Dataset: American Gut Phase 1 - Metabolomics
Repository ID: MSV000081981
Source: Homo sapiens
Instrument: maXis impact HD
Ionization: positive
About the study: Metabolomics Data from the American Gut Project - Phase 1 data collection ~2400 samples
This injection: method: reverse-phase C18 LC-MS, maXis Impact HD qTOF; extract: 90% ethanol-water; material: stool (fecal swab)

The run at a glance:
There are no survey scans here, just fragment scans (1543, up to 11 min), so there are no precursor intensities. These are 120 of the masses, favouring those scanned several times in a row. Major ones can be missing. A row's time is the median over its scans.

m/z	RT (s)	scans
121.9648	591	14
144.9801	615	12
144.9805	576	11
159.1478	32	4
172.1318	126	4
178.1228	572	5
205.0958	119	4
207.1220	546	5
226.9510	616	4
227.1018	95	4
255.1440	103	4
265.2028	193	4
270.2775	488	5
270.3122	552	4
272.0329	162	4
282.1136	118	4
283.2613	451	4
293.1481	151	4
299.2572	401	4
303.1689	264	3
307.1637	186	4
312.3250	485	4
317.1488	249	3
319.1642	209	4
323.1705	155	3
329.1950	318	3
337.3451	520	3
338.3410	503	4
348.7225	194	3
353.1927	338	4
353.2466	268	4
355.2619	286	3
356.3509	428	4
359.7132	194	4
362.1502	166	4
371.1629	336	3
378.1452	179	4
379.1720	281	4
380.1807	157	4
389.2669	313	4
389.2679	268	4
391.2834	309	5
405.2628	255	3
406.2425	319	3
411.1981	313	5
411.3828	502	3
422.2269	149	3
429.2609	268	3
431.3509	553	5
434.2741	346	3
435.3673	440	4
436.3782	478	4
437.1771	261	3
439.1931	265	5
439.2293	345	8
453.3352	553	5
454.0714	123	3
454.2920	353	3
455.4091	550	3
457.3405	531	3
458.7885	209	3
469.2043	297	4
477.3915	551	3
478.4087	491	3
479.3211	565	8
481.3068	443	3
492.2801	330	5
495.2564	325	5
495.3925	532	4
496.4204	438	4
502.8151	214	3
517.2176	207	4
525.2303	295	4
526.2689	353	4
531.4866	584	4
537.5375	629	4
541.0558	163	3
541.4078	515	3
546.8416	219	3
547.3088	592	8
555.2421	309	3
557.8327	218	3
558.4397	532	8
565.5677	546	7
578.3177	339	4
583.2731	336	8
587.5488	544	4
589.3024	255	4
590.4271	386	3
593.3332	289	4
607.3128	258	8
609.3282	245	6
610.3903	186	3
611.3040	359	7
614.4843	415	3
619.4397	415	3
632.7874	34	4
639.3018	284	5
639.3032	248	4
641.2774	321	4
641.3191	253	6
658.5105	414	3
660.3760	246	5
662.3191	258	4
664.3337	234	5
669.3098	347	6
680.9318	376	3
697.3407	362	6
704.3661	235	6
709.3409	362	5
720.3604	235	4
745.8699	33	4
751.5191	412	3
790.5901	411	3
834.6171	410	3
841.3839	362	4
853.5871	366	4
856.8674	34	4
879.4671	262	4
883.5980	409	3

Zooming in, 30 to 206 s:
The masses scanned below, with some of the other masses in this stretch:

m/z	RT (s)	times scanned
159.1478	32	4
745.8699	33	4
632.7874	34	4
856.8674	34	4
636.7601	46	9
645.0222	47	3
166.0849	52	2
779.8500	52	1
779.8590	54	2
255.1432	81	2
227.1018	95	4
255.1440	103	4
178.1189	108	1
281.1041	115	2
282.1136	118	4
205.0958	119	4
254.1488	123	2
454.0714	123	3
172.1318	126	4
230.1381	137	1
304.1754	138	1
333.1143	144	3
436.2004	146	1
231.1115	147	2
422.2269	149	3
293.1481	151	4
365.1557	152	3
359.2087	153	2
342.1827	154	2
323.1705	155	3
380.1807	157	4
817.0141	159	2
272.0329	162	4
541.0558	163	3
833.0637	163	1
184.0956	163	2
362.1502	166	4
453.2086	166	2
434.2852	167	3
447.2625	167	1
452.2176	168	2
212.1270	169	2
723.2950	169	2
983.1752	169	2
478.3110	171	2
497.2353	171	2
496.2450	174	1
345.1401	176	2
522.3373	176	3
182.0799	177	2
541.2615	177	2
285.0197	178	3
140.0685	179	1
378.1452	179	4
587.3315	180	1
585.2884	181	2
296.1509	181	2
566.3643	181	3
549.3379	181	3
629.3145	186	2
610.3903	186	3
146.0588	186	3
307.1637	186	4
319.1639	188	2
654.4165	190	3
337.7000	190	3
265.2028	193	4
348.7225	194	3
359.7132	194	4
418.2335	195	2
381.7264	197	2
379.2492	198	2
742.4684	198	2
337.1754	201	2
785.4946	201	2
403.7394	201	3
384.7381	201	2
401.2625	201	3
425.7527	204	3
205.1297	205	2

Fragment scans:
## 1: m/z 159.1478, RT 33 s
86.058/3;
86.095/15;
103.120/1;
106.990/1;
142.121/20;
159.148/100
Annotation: Neutral losses: NH3 to 142.121. Small ions: 86.095 C5H12N+. Possible markers: 86.095 (leucine or isoleucine immonium). No formula scored well. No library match.

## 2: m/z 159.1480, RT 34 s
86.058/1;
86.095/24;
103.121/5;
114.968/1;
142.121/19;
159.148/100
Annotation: Best ion formula, uncertain: C8H19N2O+. This scan alone may not settle the call.

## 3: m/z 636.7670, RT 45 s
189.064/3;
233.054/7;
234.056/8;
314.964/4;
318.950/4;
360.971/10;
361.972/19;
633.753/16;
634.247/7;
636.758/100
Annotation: Reads as inorganic or metal-containing ion.

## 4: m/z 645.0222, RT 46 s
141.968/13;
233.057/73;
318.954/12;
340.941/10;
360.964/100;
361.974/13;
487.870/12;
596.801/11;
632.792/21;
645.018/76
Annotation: Reads as inorganic or metal-containing ion.

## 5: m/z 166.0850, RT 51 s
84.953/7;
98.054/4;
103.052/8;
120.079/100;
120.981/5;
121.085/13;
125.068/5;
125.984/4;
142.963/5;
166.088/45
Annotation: Best ion formula, uncertain: C9H12NO2+. This spectrum alone may not be enough to confirm it.

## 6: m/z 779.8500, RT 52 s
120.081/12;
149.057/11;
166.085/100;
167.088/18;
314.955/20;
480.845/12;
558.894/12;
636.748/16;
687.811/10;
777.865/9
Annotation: Small ions: 120.081 C8H10N+. No formula scored well. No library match.

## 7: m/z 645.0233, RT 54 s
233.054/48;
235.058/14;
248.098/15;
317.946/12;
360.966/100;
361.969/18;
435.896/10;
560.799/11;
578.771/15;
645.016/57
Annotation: Reads as inorganic or metal-containing ion.

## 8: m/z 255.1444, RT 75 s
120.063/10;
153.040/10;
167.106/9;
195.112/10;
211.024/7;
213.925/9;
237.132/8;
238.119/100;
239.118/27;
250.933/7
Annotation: Best ion formula, uncertain: C11H19N4O3+.
Fragment ions:
- 153.040 C5H5N4O2+ loss of C6H14O
- 195.112 C10H15N2O2+ loss of CH4N2O
- 238.119 C11H16N3O3+ loss of NH3

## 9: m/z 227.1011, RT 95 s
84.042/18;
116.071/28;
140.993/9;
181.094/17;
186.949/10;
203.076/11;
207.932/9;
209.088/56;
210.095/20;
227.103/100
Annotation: Ion formula C10H15N2O4+; adduct and structure open. This scan alone may not settle the call.

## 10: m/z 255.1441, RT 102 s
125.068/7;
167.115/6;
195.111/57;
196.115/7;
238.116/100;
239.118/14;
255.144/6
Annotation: Best ion formula, uncertain: C11H19N4O3+. This scan alone may not settle the call.

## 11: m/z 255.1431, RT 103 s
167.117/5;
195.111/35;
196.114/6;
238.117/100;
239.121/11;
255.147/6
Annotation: Neutral losses: NH3 to 238.117. Ranked ion formulas (unconfirmed): C9H20N4NaO3+ 0.29. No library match.

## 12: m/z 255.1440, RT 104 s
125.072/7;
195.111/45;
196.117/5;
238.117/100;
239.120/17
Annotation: Best ion formula, uncertain: C11H19N4O3+. This scan alone may not settle the call.
Fragment ions:
- 238.117 C11H16N3O3+ loss of NH3

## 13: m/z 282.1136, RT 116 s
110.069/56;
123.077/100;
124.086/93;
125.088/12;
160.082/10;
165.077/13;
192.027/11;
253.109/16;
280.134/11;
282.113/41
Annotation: No formula scored well. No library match.

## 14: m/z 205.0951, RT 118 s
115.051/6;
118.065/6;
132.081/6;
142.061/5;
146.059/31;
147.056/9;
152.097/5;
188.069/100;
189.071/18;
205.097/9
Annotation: Neutral losses: NH3 to 188.069. Small ions: 132.081 C9H10N+, 118.065 C8H8N+. No formula scored well. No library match.

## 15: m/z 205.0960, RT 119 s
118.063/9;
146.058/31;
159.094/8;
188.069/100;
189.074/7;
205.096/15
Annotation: Best ion formula, uncertain: C11H13N2O2+. This scan alone may not settle the call.

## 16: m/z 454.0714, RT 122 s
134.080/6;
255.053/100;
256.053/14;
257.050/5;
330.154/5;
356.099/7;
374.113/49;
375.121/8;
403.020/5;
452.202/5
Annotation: Neutral losses: SO3 to 374.113. Small ions: 134.080 C5H12NO3+. No formula scored well. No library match.

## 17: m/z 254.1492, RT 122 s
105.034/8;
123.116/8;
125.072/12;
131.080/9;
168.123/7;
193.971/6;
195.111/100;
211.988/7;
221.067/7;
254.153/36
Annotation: Best ion formula, uncertain: C12H20N3O3+. This scan alone may not settle the call.

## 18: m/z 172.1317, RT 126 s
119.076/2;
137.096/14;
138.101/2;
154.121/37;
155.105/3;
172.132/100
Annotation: Neutral losses: H2O to 154.121. No formula scored well. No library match.

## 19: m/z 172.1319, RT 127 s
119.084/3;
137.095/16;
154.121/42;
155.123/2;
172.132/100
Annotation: Neutral losses: H2O to 154.121, H2O + NH3 to 137.095. No formula scored well. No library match.

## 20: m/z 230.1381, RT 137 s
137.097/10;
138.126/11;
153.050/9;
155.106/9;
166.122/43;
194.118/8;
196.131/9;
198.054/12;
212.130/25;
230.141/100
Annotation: Neutral losses: CH2O2 + H2O to 166.122, C2H5NO2 to 155.106. No formula scored well. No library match.

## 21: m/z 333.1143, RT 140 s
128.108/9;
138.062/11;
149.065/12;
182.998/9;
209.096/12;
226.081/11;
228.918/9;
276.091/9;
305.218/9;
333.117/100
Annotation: Best ion formula, uncertain: C12H22NaO9+. This scan alone may not settle the call.

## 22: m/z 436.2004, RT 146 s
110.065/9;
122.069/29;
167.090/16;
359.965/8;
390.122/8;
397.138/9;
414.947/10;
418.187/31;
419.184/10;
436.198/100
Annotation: Neutral losses: H2O to 418.187. No formula scored well. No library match.

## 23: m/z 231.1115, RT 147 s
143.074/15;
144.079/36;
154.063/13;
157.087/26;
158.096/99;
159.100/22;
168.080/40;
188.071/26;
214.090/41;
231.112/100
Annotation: Likely Tetrahydroharman-3-carboxylic acid, CC1NC(C(=O)O)Cc2c1[nH]c1ccccc21 (C13H14N2O2, [M+H]+). Likely class: Harmala alkaloids. This scan alone may not settle the call.
Fragment ions:
- 158.096 C11H12N+ loss of C2H3NO2
- 168.080 C12H10N+ loss of CH5NO2
- 188.071 C11H10NO2+ loss of C2H5N
- 231.112 precursor
Candidates for C13H14N2O2 [M+H]+, with the chance of each:
- Tetrahydroharman-3-carboxylic acid, CC1NC(C(=O)O)Cc2c1[nH]c1ccccc21 (0.78)
- other (0.22)

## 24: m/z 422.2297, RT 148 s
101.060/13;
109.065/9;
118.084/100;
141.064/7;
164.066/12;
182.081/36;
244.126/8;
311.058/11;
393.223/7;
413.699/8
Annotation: Small ions: 109.065 C7H9O+, 101.060 C5H9O2+. No formula scored well. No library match.

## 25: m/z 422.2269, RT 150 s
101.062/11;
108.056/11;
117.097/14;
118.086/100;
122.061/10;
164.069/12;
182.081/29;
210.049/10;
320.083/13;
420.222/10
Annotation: Small ions: 118.086 C5H12NO2+. No formula scored well. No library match.

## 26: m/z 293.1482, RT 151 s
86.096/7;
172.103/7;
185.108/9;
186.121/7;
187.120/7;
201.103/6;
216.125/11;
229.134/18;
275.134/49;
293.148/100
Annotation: Best ion formula, uncertain: C15H21N2O4+. This scan alone may not settle the call.

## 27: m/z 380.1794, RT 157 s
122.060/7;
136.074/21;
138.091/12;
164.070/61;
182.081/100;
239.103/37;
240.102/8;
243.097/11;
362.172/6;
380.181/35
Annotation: Best ion formula, uncertain: C16H27N3NaO6+. Another ion of the same compound would help confirm this.
Fragment ions:
- 122.060 C7H8NO+
- 138.091 C8H12NO+
- 164.070 C9H10NO2+
- 182.081 C9H12NO3+ loss of C7H15N2NaO3
- 240.102 C15H14NO2+
- 380.181 precursor

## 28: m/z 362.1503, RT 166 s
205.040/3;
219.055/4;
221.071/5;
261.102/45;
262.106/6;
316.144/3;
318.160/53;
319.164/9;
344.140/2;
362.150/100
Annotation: C18H20FN3O4, seen as [M+H]+. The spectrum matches Levofloxacin, CC1COc2c(N3CCN(C)CC3)c(F)cc3c(=O)c(C(=O)O)cn1c23 (MSI level 2). Class: Organoheterocyclic compounds / Quinolines and derivatives.
Fragment ions:
- 205.040 C10H6FN2O2+ loss of C8H15NO2
- 219.055 C11H8FN2O2+ loss of C7H13NO2
- 221.071 C11H10FN2O2+ loss of C7H11NO2
- 316.144 C17H19FN3O2+ loss of CH2O2
- 318.160 C17H21FN3O2+ loss of CO2
- 344.140 C18H19FN3O3+ loss of H2O
- 362.150 precursor

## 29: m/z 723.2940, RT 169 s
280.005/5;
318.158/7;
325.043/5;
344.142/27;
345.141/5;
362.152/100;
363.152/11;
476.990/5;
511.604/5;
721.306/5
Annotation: Elutes with scan 28, and the two masses fit one molecule, C18H20FN3O4, as [M+H]+ there and [2M+H]+ here. That would make the ion C36H41F2N6O8+.

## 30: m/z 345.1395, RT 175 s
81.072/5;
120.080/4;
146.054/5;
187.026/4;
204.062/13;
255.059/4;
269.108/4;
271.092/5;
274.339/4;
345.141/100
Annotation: Small ions: 120.080 C8H10N+. Possible markers: 120.080 (phenylalanine immonium). No formula scored well. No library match.

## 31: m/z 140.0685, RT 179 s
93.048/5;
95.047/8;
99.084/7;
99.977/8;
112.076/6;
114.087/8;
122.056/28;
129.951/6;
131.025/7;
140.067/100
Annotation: Neutral losses: CH3NO to 95.047. No formula scored well. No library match.

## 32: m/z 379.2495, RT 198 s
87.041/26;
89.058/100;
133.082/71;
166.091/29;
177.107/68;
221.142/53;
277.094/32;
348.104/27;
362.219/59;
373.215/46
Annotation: Best ion formula, uncertain: C22H35O5+. This scan alone may not settle the call. Much of the strong signal is not assigned to this ion.

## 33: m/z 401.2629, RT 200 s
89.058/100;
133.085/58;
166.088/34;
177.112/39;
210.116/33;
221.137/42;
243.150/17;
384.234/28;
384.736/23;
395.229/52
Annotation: Best ion formula, uncertain: C20H37N2O6+. This scan alone may not settle the call. Much of the strong signal is not assigned to this ion.

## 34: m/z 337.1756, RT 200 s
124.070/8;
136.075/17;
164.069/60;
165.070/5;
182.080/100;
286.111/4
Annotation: Best ion formula, uncertain: C17H25N2O5+. Another ion of the same compound would help confirm this.
Fragment ions:
- 136.075 C8H10NO+
- 182.080 C9H12NO3+ loss of C8H13NO2

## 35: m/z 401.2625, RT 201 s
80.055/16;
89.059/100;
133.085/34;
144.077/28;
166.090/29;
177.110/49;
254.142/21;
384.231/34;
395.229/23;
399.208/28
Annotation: Small ions: 89.059 C4H9O2+. Possible markers: 89.059 (polyethylene glycol unit). No formula scored well. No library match.

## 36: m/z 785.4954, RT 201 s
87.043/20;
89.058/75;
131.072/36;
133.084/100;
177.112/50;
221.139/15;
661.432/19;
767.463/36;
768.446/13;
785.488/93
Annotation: Best ion formula, uncertain: C34H74NO18+. What was isolated is the M+1 isotope of that ion.

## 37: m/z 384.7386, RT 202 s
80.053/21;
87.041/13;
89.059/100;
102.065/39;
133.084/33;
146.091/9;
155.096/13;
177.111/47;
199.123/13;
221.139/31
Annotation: Small ions: 146.091 C5H12N3O2+, 102.065 C3H8N3O+, 89.059 C4H9O2+. Possible markers: 89.059 (polyethylene glycol unit). No formula scored well. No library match.

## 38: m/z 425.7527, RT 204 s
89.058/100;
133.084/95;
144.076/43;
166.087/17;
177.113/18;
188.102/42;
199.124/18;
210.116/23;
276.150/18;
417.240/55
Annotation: Small ions: 144.076 C5H10N3O2+. No formula scored well. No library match.

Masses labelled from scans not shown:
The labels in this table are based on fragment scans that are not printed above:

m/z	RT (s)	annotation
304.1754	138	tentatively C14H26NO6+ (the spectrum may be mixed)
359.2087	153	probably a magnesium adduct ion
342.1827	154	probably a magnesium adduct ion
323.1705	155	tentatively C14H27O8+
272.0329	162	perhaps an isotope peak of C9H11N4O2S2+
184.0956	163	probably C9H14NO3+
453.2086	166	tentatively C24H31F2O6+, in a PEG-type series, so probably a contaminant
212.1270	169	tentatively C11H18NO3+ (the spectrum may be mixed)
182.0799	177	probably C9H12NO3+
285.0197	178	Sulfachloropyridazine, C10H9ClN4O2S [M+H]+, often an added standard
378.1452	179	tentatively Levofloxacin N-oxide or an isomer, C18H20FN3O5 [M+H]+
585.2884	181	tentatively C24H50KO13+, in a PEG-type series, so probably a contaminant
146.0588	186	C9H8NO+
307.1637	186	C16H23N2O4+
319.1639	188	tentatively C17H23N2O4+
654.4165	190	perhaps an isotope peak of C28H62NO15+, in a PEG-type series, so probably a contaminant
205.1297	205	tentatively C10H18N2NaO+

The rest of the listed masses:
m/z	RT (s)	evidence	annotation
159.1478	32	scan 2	tentatively C8H19N2O+
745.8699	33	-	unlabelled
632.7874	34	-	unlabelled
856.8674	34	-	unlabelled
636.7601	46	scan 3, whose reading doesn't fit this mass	unlabelled
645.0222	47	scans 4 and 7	probably an inorganic or metal-containing ion
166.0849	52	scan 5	tentatively C9H12NO2+
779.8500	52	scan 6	unlabelled
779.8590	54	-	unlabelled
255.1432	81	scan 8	tentatively C11H19N4O3+
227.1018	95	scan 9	probably C10H15N2O4+
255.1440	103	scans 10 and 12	tentatively C11H19N4O3+
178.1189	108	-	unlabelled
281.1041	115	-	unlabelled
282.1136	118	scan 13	unlabelled
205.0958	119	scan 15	tentatively C11H13N2O2+
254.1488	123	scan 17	tentatively C12H20N3O3+
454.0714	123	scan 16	unlabelled
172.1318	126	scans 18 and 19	unlabelled
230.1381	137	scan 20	unlabelled
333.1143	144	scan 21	tentatively C12H22NaO9+
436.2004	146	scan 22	unlabelled
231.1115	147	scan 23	likely Tetrahydroharman-3-carboxylic acid, C13H14N2O2 [M+H]+
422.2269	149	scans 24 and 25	unlabelled
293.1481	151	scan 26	tentatively C15H21N2O4+
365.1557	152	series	likely a PEG-type polymer or detergent, in a series 44.026 Da apart in neutral mass
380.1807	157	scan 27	tentatively C16H27N3NaO6+
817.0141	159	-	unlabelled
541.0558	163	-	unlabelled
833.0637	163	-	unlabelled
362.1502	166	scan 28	putatively Levofloxacin, C18H20FN3O4 [M+H]+
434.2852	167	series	likely a PEG-type polymer or detergent, in a series 44.026 Da apart in neutral mass
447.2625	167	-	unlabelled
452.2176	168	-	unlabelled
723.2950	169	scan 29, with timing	probably [2M+H]+ of the molecule that gives 362.1502 (putatively Levofloxacin)
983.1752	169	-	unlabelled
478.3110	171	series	likely a PEG-type polymer or detergent, in a series 44.026 Da apart in neutral mass
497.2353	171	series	likely a PEG-type polymer or detergent, in a series 44.026 Da apart in neutral mass
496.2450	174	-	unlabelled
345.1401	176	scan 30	unlabelled
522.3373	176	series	likely a PEG-type polymer or detergent, in a series 44.026 Da apart in neutral mass
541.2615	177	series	likely a PEG-type polymer or detergent, in a series 44.026 Da apart in neutral mass
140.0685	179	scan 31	unlabelled
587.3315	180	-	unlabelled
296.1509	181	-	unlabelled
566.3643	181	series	likely a PEG-type polymer or detergent, in a series 44.026 Da apart in neutral mass
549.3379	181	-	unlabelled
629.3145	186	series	likely a PEG-type polymer or detergent, in a series 44.026 Da apart in neutral mass
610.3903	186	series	likely a PEG-type polymer or detergent, in a series 44.026 Da apart in neutral mass
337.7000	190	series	likely a PEG-type polymer or detergent, in a series 44.026 Da apart in neutral mass
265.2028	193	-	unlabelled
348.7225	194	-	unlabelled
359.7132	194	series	likely a PEG-type polymer or detergent, in a series 44.026 Da apart in neutral mass
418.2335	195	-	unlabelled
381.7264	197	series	likely a PEG-type polymer or detergent, in a series 44.026 Da apart in neutral mass
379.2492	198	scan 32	tentatively C22H35O5+ (the spectrum may be mixed)
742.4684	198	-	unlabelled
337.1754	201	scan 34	tentatively C17H25N2O5+
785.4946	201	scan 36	perhaps an isotope peak of C34H74NO18+
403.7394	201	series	likely a PEG-type polymer or detergent, in a series 44.026 Da apart in neutral mass
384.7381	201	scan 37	unlabelled
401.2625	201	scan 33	tentatively C20H37N2O6+ (the spectrum may be mixed)
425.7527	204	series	likely a PEG-type polymer or detergent, in a series 44.026 Da apart in neutral mass

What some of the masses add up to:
- At 166 s, 2 masses probably come from one molecule, putatively Levofloxacin (C18H20FN3O4): 362.1502 [M+H]+ and 723.2950 [2M+H]+.